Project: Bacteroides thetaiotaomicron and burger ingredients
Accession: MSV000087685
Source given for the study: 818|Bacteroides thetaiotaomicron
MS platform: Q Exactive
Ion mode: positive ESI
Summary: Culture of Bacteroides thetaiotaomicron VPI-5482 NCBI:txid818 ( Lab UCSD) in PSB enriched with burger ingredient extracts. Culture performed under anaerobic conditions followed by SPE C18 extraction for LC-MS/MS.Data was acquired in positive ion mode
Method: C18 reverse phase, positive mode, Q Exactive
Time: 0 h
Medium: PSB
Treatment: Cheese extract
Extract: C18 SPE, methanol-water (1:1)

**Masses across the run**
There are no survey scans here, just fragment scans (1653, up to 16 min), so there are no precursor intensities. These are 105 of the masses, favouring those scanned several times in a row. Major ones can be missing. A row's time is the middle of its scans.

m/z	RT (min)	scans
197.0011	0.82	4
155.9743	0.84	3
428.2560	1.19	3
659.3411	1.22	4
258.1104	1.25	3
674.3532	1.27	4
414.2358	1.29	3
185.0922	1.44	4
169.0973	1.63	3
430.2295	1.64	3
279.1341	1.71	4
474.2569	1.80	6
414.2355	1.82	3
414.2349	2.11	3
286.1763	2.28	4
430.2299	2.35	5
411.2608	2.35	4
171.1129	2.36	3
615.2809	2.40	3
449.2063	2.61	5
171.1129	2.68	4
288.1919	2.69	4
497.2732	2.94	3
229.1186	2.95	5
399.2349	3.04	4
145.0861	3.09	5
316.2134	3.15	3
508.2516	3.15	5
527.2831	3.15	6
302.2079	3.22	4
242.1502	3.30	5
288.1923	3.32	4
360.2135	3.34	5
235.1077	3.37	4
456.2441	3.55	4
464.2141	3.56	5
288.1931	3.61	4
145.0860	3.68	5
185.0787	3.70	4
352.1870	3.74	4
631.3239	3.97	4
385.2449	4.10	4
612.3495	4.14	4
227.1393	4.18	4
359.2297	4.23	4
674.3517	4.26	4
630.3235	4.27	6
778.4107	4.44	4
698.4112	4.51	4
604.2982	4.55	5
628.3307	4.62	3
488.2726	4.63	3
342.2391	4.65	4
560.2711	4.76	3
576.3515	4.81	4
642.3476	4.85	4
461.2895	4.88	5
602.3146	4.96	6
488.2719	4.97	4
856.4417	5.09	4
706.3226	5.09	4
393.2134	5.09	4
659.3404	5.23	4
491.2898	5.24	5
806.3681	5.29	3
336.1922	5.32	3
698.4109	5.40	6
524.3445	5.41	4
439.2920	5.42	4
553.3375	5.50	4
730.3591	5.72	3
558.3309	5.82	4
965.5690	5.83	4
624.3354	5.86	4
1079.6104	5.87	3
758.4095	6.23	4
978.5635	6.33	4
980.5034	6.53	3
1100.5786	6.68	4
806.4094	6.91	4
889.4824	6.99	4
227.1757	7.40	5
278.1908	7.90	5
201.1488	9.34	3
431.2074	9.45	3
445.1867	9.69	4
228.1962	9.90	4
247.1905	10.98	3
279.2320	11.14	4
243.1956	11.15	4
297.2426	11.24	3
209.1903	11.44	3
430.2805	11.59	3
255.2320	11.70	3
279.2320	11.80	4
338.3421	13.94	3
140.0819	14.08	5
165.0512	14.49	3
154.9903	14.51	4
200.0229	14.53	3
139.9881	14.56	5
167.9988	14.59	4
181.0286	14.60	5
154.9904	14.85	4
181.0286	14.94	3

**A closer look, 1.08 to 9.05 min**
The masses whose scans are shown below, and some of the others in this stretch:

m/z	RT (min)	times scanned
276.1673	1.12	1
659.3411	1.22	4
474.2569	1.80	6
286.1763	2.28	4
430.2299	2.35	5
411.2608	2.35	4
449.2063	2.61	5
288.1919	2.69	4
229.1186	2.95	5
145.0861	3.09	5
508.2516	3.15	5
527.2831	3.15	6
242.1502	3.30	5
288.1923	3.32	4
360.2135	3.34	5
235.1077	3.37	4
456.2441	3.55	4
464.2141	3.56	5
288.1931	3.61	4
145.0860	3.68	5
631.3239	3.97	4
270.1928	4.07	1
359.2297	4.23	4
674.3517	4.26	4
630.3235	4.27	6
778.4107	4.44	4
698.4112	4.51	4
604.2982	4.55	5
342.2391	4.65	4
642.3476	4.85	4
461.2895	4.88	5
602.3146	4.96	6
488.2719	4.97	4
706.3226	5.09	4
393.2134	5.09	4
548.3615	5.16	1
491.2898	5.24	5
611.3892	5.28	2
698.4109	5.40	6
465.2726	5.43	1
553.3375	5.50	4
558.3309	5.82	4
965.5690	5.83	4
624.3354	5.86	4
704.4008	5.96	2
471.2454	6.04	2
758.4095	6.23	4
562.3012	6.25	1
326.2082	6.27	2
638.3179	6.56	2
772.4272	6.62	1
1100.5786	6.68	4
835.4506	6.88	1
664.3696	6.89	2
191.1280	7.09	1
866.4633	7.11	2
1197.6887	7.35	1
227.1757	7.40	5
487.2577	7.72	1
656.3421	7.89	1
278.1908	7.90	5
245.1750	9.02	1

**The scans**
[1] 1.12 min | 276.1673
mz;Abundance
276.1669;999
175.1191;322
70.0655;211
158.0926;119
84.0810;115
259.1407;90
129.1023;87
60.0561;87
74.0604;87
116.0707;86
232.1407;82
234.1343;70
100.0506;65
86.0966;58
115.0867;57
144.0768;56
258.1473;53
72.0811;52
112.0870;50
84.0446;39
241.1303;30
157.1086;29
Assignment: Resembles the [M+H]+ spectrum of Valylarginine (CC(C)C(N)C(=O)NC(CCCN=C(N)N)C(=O)O, m/z 274.1874); the precursor differs by +O -CH2. Formula C10H21N5O4, [M+H]+. The link is tentative.
Peak formulas, by exact mass: 70.0655 = C4H8N+; 72.0811 = C4H10N+; 74.0604 = C3H8NO+; 84.0810 = C5H10N+; 86.0966 = C5H12N+; 112.0870 = C5H10N3+; 115.0867 = C5H11N2O+; 116.0707 = C5H10NO2+; 129.1023 = C6H13N2O+; 144.0768 = C5H10N3O2+; 157.1086 = C6H13N4O+; 158.0926 = C6H12N3O2+; 175.1191 = C6H15N4O2+; 241.1303 = C10H17N4O3+ loss of H2O + NH3; 259.1407 = C10H19N4O4+ loss of NH3; 276.1669 = precursor

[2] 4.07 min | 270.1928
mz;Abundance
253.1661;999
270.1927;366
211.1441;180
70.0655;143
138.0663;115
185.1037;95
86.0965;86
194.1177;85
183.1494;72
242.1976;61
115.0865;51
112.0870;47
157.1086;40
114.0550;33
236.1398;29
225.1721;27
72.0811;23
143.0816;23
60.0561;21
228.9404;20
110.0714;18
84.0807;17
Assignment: The ion is C12H24N5O2+. Confidence 0.92. Likely class: Carboxylic acids and derivatives.
Peak formulas, by exact mass: 70.0655 = C4H8N+; 86.0965 = C5H12N+; 112.0870 = C5H10N3+; 115.0865 = C5H11N2O+; 138.0663 = C6H8N3O+; 157.1086 = C6H13N4O+; 183.1494 = C10H19N2O+ loss of C2H5N3O; 185.1037 = C7H13N4O2+ loss of C5H11N; 211.1441 = C11H19N2O2+ loss of CH5N3; 242.1976 = C11H24N5O+ loss of CO; 253.1661 = C12H21N4O2+ loss of NH3; 270.1927 = precursor

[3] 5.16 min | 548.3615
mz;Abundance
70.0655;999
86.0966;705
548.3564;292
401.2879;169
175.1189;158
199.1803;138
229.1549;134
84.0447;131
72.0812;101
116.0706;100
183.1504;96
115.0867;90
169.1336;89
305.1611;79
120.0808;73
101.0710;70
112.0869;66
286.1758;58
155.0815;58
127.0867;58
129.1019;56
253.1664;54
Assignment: Fragments with one fitting formula: 169.1336 C9H17N2O+, 155.0815 C7H11N2O2+, 127.0867 C6H11N2O+, 120.0808 C8H10N+, 116.0706 C5H10NO2+, 115.0867 C5H11N2O+, 112.0869 C5H10N3+, 101.0710 C4H9N2O+, 86.0966 C5H12N+, 84.0447 C4H6NO+, 72.0812 C4H10N+, 70.0655 C4H8N+. Possible markers: 86.0966 (leucine or isoleucine immonium), 70.0655 (proline immonium).

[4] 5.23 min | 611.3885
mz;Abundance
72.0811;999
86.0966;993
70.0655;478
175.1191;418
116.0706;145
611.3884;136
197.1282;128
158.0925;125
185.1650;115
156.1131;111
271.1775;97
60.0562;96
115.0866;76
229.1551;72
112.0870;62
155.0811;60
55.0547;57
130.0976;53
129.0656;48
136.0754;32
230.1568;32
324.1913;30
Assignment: The ion is C28H51N8O7+. Confidence 0.92. Likely class: Polypeptides.
Peak formulas, by exact mass: 55.0547 = C4H7+; 70.0655 = C4H8N+; 72.0811 = C4H10N+; 86.0966 = C5H12N+; 112.0870 = C5H10N3+; 115.0866 = C5H11N2O+; 116.0706 = C5H10NO2+; 129.0656 = C5H9N2O2+; 130.0976 = C5H12N3O+; 155.0811 = C7H11N2O2+; 156.1131 = C7H14N3O+; 158.0925 = C6H12N3O2+; 175.1191 = C6H15N4O2+; 185.1650 = C10H21N2O+; 197.1282 = C10H17N2O2+; 229.1551 = C11H21N2O3+; 271.1775 = C12H23N4O3+; 611.3884 = precursor

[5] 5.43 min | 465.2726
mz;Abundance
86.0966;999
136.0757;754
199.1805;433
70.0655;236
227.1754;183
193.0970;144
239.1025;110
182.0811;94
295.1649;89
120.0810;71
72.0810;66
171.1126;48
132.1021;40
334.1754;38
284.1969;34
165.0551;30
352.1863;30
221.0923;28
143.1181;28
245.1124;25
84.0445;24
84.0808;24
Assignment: Fragments with one fitting formula: 136.0757 C8H10NO+, 120.0810 C8H10N+, 86.0966 C5H12N+, 72.0810 C4H10N+, 70.0655 C4H8N+. Possible markers: 136.0757 (tyrosine immonium), 86.0966 (leucine or isoleucine immonium), 70.0655 (proline immonium).

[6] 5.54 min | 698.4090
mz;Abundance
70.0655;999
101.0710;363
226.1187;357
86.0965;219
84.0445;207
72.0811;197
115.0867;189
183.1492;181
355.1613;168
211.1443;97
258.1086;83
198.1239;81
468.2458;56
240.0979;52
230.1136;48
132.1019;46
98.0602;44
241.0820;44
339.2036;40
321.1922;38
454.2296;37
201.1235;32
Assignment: Ion C32H56N7O10+, likely [M+H]+ of C32H55N7O10; structure open. Confidence 0.97. Likely class: Carboxylic acids and derivatives.
Peak formulas, by exact mass: 70.0655 = C4H8N+; 72.0811 = C4H10N+; 84.0445 = C4H6NO+; 86.0965 = C5H12N+; 98.0602 = C5H8NO+; 101.0710 = C4H9N2O+; 115.0867 = C5H11N2O+; 132.1019 = C6H14NO2+; 183.1492 = C10H19N2O+; 198.1239 = C9H16N3O2+; 211.1443 = C11H19N2O2+; 226.1187 = C10H16N3O3+; 230.1136 = C9H16N3O4+; 240.0979 = C10H14N3O4+; 241.0820 = C10H13N2O5+; 258.1086 = C10H16N3O5+; 468.2458 = C21H34N5O7+

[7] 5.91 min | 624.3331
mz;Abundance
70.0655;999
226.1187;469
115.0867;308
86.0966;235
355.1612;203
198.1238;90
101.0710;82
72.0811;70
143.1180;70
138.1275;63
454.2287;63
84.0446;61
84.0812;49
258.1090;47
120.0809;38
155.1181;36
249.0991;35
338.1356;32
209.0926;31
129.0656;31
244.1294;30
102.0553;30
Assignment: Ion C28H46N7O9+, likely [M+H]+ of C28H45N7O9; structure open. Confidence 0.99. Likely class: Carboxylic acids and derivatives.
Peak formulas, by exact mass: 70.0655 = C4H8N+; 72.0811 = C4H10N+; 84.0446 = C4H6NO+; 84.0812 = C5H10N+; 86.0966 = C5H12N+; 101.0710 = C4H9N2O+; 115.0867 = C5H11N2O+; 138.1275 = C9H16N+; 143.1180 = C7H15N2O+; 198.1238 = C9H16N3O2+; 226.1187 = C10H16N3O3+; 258.1090 = C10H16N3O5+; 355.1612 = C15H23N4O6+; 454.2287 = C20H32N5O7+
Structure candidates for C28H45N7O9 [M+H]+, most likely first: CCC(C)C1NC(=O)CNC(=O)C(C(C)C)NC(=O)C(CCC(=O)O)NC(=O)C(CCC(N)=O)NC(=O)C2CCCN2C1=O (in silico): 12%; none of these: 88%

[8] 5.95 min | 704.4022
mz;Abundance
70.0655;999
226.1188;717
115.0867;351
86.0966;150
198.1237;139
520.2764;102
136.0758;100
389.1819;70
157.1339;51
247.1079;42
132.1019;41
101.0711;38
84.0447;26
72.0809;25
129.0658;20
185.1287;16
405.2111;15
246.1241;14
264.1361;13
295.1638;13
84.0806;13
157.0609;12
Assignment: Ion C34H54N7O9+, likely [M+H]+ of C34H53N7O9; structure open. Confidence 0.95. Likely class: Polypeptides.
Peak formulas, by exact mass: 70.0655 = C4H8N+; 86.0966 = C5H12N+; 115.0867 = C5H11N2O+; 132.1019 = C6H14NO2+; 136.0758 = C8H10NO+; 157.1339 = C8H17N2O+; 198.1237 = C9H16N3O2+; 226.1188 = C10H16N3O3+; 247.1079 = C13H15N2O3+; 520.2764 = C25H38N5O7+

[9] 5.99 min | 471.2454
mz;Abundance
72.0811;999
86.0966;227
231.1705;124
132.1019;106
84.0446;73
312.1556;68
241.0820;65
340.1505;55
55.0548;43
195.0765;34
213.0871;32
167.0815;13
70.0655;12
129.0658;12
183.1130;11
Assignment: The ion is C21H35N4O8+. Confidence 1.00.
Peak formulas, by exact mass: 55.0548 = C4H7+; 72.0811 = C4H10N+; 84.0446 = C4H6NO+; 86.0966 = C5H12N+; 132.1019 = C6H14NO2+; 231.1705 = C11H23N2O3+; 241.0820 = C10H13N2O5+; 312.1556 = C14H22N3O5+; 340.1505 = C15H22N3O6+

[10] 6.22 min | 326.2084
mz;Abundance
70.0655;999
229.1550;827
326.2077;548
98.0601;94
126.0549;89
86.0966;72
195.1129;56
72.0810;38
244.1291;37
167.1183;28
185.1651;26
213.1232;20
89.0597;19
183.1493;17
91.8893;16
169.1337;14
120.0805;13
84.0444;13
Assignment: The ion is C16H28N3O4+. Confidence 1.00. Likely class: Polypeptides.
Peak formulas, by exact mass: 70.0655 = C4H8N+; 86.0966 = C5H12N+; 98.0601 = C5H8NO+; 126.0549 = C6H8NO2+; 195.1129 = C10H15N2O2+; 229.1550 = C11H21N2O3+ loss of C5H7NO; 326.2077 = precursor

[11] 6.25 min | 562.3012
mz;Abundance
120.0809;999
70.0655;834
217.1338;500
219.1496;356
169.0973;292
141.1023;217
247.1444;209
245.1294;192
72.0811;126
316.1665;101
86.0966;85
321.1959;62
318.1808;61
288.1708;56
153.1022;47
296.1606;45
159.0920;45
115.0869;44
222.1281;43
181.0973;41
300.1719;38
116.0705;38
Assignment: Ion C31H40N5O5+, likely [M+H]+ of C31H39N5O5; structure open. Confidence 0.99. Likely class: Carboxylic acids and derivatives.
Peak formulas, by exact mass: 70.0655 = C4H8N+; 72.0811 = C4H10N+; 86.0966 = C5H12N+; 115.0869 = C5H11N2O+; 120.0809 = C8H10N+; 141.1023 = C7H13N2O+; 153.1022 = C8H13N2O+; 159.0920 = C10H11N2+; 169.0973 = C8H13N2O2+; 181.0973 = C9H13N2O2+; 217.1338 = C13H17N2O+; 219.1496 = C13H19N2O+; 222.1281 = C16H16N+; 245.1294 = C14H17N2O2+; 247.1444 = C14H19N2O2+; 288.1708 = C16H22N3O2+; 296.1606 = C14H22N3O4+; 316.1665 = C17H22N3O3+; 318.1808 = C17H24N3O3+; 321.1959 = C21H25N2O+

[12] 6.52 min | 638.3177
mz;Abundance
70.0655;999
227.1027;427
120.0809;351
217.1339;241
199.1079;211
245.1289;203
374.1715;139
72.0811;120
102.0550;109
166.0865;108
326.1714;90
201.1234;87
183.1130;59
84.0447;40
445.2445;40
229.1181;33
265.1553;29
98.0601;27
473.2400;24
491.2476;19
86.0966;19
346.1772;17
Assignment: Ion C33H44N5O8+, likely [M+H]+ of C33H43N5O8; structure open. Confidence 1.00.
Peak formulas, by exact mass: 70.0655 = C4H8N+; 72.0811 = C4H10N+; 102.0550 = C4H8NO2+; 120.0809 = C8H10N+; 166.0865 = C9H12NO2+; 183.1130 = C9H15N2O2+; 199.1079 = C9H15N2O3+; 201.1234 = C9H17N2O3+; 217.1339 = C13H17N2O+; 227.1027 = C10H15N2O4+; 245.1289 = C14H17N2O2+; 326.1714 = C15H24N3O5+; 374.1715 = C19H24N3O5+
Structure candidates for C33H43N5O8 [M+H]+, most likely first: CC(C)C(NC(=O)C(CCC(=O)O)NC(=O)C1CCCN1C(=O)C(N)Cc1ccccc1)C(=O)NC(Cc1ccccc1)C(=O)O (in silico): 19%; none of these: 81%

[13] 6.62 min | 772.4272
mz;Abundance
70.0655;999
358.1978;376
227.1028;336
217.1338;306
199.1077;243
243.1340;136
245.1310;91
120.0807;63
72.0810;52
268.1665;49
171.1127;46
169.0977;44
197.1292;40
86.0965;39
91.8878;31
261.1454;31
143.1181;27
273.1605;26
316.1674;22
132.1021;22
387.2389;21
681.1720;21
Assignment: The ion is C38H58N7O10+. Confidence 0.95. Likely class: Carboxylic acids and derivatives.
Peak formulas, by exact mass: 70.0655 = C4H8N+; 72.0810 = C4H10N+; 120.0807 = C8H10N+; 169.0977 = C8H13N2O2+; 171.1127 = C8H15N2O2+; 197.1292 = C10H17N2O2+; 199.1077 = C9H15N2O3+; 217.1338 = C13H17N2O+; 227.1028 = C10H15N2O4+; 243.1340 = C11H19N2O4+; 268.1665 = C13H22N3O3+

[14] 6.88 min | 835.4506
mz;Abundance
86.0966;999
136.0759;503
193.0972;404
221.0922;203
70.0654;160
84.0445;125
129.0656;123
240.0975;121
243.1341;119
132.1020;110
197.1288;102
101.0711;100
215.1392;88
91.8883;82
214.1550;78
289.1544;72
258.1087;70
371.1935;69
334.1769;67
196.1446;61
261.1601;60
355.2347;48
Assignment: Fragments with one fitting formula: 136.0759 C8H10NO+, 132.1020 C6H14NO2+, 129.0656 C5H9N2O2+, 101.0711 C4H9N2O+, 86.0966 C5H12N+, 84.0445 C4H6NO+, 70.0654 C4H8N+. Possible markers: 136.0759 (tyrosine immonium), 86.0966 (leucine or isoleucine immonium), 70.0654 (proline immonium).

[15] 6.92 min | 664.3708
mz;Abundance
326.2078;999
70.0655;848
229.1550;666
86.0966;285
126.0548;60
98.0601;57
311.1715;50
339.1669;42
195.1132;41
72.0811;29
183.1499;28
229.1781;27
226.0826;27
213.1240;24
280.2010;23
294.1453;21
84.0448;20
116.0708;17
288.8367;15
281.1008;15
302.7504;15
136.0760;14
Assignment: Fragments with one fitting formula: 126.0548 C6H8NO2+, 98.0601 C5H8NO+, 86.0966 C5H12N+, 70.0655 C4H8N+. Possible markers: 86.0966 (leucine or isoleucine immonium), 70.0655 (proline immonium).

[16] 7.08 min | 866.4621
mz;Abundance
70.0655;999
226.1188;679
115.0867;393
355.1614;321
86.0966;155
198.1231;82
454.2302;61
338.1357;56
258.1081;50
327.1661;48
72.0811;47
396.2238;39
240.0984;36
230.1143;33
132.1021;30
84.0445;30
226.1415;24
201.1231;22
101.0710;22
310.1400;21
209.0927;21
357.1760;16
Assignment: The ion is C39H64N9O13+. Confidence 0.93. Likely class: Polypeptides.
Peak formulas, by exact mass: 70.0655 = C4H8N+; 72.0811 = C4H10N+; 86.0966 = C5H12N+; 115.0867 = C5H11N2O+; 198.1231 = C9H16N3O2+; 226.1188 = C10H16N3O3+; 258.1081 = C10H16N3O5+

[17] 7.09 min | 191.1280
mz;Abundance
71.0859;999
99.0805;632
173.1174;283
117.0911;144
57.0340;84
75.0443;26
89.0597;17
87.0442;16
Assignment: Ion C9H19O4+, likely [M+H]+ of C9H18O4; structure open. Confidence 0.99.
Peak formulas, by exact mass: 57.0340 = C3H5O+; 71.0859 = C5H11+; 99.0805 = C6H11O+ loss of C3H8O3; 117.0911 = C6H13O2+ loss of C3H6O2; 173.1174 = C9H17O3+ loss of H2O
Structure candidates for C9H18O4 [M+H]+, most likely first: [(2R)-2,3-dihydroxypropyl] hexanoate, CCCCCC(=O)OCC(O)CO: 49%; none of these: 51%

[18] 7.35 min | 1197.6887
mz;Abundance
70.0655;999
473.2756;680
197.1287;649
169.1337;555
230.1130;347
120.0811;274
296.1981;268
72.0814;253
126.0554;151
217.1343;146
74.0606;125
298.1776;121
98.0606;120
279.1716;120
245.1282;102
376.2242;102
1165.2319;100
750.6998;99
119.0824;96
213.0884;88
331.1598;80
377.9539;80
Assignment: Fragments with one fitting formula: 169.1337 C9H17N2O+, 126.0554 C6H8NO2+, 120.0811 C8H10N+, 98.0606 C5H8NO+, 74.0606 C3H8NO+, 72.0814 C4H10N+, 70.0655 C4H8N+. Possible markers: 120.0811 (phenylalanine immonium), 70.0655 (proline immonium).

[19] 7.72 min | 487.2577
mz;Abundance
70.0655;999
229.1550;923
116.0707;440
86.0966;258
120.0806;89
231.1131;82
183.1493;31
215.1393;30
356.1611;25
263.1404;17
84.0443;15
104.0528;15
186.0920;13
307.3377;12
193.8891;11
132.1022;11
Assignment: The ion is C25H35N4O6+. Confidence 0.99.
Peak formulas, by exact mass: 70.0655 = C4H8N+; 86.0966 = C5H12N+; 116.0707 = C5H10NO2+; 120.0806 = C8H10N+; 229.1550 = C11H21N2O3+; 231.1131 = C13H15N2O2+

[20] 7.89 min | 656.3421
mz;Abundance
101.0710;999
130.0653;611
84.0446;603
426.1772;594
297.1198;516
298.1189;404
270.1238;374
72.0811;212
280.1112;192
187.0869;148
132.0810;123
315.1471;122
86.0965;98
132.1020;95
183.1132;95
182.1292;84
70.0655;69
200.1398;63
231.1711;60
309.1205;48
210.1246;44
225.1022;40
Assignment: Ion C32H46N7O8+, likely [M+H]+ of C32H45N7O8; structure open. Confidence 0.97.
Peak formulas, by exact mass: 70.0655 = C4H8N+; 72.0811 = C4H10N+; 84.0446 = C4H6NO+; 86.0965 = C5H12N+; 101.0710 = C4H9N2O+; 130.0653 = C9H8N+; 132.0810 = C9H10N+; 132.1020 = C6H14NO2+; 182.1292 = C9H16N3O+; 183.1132 = C9H15N2O2+; 187.0869 = C11H11N2O+; 200.1398 = C9H18N3O2+; 210.1246 = C10H16N3O2+; 231.1711 = C11H23N2O3+; 270.1238 = C15H16N3O2+; 297.1198 = C12H17N4O5+; 298.1189 = C16H16N3O3+; 309.1205 = C13H17N4O5+; 426.1772 = C21H24N5O5+
Structure candidates for C32H45N7O8 [M+H]+, most likely first: CC(C)CC(NC(=O)C(NC(=O)C(CCC(N)=O)NC(=O)C(Cc1c[nH]c2ccccc12)NC(=O)C1CCC(=O)N1)C(C)C)C(=O)O (in silico): 17%; CCC(C)C(NC(=O)C(NC(=O)C(CCC(N)=O)NC(=O)C(Cc1c[nH]c2ccccc12)NC(=O)C1CCC(=O)N1)C(C)C)C(=O)O (in silico): 4%; none of these: 79%

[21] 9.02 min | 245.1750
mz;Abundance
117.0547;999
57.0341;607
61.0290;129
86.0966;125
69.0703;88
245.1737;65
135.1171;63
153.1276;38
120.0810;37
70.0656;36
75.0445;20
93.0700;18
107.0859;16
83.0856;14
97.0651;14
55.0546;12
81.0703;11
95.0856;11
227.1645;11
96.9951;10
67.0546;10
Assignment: Level 4: C13H24O4 | [M+H]+.
Peak formulas, by exact mass: 57.0341 = C3H5O+; 61.0290 = C2H5O2+; 69.0703 = C5H9+; 117.0547 = C5H9O3+; 135.1171 = C10H15+; 245.1737 = precursor

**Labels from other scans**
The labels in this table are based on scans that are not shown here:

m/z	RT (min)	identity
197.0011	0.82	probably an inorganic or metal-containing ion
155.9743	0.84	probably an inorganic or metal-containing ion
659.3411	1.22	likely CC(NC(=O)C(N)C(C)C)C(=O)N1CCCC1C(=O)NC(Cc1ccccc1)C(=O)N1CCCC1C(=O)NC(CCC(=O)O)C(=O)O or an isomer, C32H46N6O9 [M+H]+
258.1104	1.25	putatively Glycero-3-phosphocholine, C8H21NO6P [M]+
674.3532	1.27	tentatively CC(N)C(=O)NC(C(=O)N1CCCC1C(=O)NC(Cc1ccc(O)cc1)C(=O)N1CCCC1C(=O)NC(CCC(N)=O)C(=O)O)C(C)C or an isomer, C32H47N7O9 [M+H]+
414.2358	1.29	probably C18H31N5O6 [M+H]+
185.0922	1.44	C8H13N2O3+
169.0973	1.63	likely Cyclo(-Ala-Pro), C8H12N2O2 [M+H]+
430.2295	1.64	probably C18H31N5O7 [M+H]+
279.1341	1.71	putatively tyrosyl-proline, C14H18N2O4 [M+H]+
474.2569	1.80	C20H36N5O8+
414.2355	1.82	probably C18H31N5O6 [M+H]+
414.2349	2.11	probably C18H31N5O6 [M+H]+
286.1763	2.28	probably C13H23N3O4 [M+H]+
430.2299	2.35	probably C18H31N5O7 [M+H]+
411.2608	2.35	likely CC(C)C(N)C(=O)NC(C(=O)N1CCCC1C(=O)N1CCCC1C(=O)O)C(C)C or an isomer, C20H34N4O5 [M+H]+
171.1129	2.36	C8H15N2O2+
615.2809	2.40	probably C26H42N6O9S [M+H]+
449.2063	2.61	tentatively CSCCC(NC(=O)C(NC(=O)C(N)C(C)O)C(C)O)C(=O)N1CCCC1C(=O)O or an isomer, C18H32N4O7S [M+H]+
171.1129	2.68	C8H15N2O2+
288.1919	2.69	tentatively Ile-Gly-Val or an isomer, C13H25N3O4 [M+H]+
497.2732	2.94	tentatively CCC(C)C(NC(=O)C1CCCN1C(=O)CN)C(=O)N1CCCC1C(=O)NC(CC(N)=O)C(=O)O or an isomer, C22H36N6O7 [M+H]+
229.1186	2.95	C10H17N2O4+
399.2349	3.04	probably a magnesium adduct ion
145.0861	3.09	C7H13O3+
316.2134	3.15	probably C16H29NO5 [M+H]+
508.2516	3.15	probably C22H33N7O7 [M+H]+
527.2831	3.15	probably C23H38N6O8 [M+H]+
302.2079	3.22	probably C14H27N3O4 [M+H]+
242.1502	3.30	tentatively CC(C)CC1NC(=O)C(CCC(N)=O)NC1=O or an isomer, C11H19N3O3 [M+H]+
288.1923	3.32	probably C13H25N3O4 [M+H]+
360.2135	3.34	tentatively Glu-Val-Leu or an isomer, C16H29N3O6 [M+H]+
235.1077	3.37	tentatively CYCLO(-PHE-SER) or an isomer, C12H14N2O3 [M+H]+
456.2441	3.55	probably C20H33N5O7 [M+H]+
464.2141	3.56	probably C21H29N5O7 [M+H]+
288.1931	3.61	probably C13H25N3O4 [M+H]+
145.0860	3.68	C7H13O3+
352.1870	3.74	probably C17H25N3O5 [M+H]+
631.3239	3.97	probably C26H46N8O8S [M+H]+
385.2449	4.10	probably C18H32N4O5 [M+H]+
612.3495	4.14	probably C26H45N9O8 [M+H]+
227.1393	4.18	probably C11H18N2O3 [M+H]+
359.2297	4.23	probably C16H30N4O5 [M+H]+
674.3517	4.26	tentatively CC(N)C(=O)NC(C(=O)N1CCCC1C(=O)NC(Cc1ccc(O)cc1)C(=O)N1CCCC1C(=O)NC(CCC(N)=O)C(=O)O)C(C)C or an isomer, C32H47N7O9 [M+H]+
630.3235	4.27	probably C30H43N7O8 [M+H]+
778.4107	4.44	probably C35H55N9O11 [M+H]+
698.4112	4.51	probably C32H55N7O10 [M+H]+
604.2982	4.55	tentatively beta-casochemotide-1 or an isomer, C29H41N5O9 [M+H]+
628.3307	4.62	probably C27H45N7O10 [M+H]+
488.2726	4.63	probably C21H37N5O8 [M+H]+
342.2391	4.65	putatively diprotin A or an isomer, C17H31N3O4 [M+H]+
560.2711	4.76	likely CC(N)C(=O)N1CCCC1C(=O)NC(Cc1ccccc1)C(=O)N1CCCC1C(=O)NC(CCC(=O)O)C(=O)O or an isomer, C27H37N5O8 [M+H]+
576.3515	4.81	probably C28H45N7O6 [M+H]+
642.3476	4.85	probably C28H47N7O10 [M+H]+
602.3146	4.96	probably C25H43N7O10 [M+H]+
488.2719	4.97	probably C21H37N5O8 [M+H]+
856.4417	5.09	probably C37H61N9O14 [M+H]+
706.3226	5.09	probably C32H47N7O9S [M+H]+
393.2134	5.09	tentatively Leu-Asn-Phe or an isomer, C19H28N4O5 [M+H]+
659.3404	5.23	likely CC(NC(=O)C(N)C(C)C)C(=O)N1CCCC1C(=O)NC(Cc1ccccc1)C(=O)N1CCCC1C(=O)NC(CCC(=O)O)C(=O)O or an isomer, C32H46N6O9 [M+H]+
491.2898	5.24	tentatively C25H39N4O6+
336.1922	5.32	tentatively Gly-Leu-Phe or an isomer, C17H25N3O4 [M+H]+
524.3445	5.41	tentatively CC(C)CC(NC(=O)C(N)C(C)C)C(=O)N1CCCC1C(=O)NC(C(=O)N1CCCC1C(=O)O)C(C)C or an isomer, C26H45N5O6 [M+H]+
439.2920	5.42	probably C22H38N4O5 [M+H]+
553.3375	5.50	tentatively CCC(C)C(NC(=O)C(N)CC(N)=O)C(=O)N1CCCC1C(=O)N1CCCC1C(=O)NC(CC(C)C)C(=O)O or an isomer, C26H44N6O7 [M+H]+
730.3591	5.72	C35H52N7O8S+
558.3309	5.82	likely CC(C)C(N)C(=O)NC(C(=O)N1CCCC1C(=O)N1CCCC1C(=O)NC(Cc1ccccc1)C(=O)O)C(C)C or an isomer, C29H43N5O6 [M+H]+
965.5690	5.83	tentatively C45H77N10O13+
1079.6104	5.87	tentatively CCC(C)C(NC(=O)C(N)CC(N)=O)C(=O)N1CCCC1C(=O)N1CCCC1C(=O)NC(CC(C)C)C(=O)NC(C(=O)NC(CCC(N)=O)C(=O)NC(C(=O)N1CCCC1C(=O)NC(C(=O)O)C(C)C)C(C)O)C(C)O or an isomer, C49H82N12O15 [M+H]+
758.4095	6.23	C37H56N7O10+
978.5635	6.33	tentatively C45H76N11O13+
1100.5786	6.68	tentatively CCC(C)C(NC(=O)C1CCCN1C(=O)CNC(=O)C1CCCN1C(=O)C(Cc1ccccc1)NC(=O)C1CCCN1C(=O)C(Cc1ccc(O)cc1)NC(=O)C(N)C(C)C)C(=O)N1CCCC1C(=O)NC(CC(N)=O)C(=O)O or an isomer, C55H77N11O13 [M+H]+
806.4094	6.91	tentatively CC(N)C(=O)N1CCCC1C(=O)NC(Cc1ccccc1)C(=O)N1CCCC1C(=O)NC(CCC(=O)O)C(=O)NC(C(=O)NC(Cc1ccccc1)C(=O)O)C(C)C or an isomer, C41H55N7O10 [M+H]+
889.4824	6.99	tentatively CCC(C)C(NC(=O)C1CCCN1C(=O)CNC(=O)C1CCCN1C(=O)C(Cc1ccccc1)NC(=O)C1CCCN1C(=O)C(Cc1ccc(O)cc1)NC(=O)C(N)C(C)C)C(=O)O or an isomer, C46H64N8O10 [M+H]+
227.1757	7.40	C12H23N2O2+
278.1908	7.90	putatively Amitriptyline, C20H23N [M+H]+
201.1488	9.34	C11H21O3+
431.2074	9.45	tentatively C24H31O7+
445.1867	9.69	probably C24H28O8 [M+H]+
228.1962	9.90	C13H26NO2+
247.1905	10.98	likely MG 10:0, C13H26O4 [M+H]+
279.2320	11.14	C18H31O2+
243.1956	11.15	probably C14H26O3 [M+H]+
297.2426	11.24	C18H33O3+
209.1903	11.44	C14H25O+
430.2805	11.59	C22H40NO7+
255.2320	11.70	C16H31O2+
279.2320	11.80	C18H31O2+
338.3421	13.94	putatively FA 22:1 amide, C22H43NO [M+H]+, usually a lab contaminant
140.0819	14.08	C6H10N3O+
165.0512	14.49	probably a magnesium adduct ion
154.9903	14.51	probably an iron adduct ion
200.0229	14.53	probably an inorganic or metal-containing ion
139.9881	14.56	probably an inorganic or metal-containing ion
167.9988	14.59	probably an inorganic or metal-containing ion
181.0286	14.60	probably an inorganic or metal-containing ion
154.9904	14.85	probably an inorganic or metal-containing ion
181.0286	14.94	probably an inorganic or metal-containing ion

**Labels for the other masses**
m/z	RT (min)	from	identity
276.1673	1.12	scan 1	probably C10H21N5O4 [M+H]+
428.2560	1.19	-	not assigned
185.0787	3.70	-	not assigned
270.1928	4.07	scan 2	C12H24N5O2+
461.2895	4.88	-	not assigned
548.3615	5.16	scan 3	not assigned
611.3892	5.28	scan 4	C28H51N8O7+
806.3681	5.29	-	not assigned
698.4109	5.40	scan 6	probably C32H55N7O10 [M+H]+
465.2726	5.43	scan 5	not assigned
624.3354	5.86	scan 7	probably C28H45N7O9 [M+H]+
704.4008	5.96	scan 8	probably C34H53N7O9 [M+H]+
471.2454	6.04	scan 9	C21H35N4O8+
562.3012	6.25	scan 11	probably C31H39N5O5 [M+H]+
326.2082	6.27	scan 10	C16H28N3O4+
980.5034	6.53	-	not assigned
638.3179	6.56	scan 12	probably C33H43N5O8 [M+H]+
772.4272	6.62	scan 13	C38H58N7O10+
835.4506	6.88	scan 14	not assigned
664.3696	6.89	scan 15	not assigned
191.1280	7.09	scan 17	probably C9H18O4 [M+H]+
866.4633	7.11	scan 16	C39H64N9O13+
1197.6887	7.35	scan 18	not assigned
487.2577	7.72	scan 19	C25H35N4O6+
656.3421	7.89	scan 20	probably C32H45N7O8 [M+H]+
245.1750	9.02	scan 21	probably C13H24O4 [M+H]+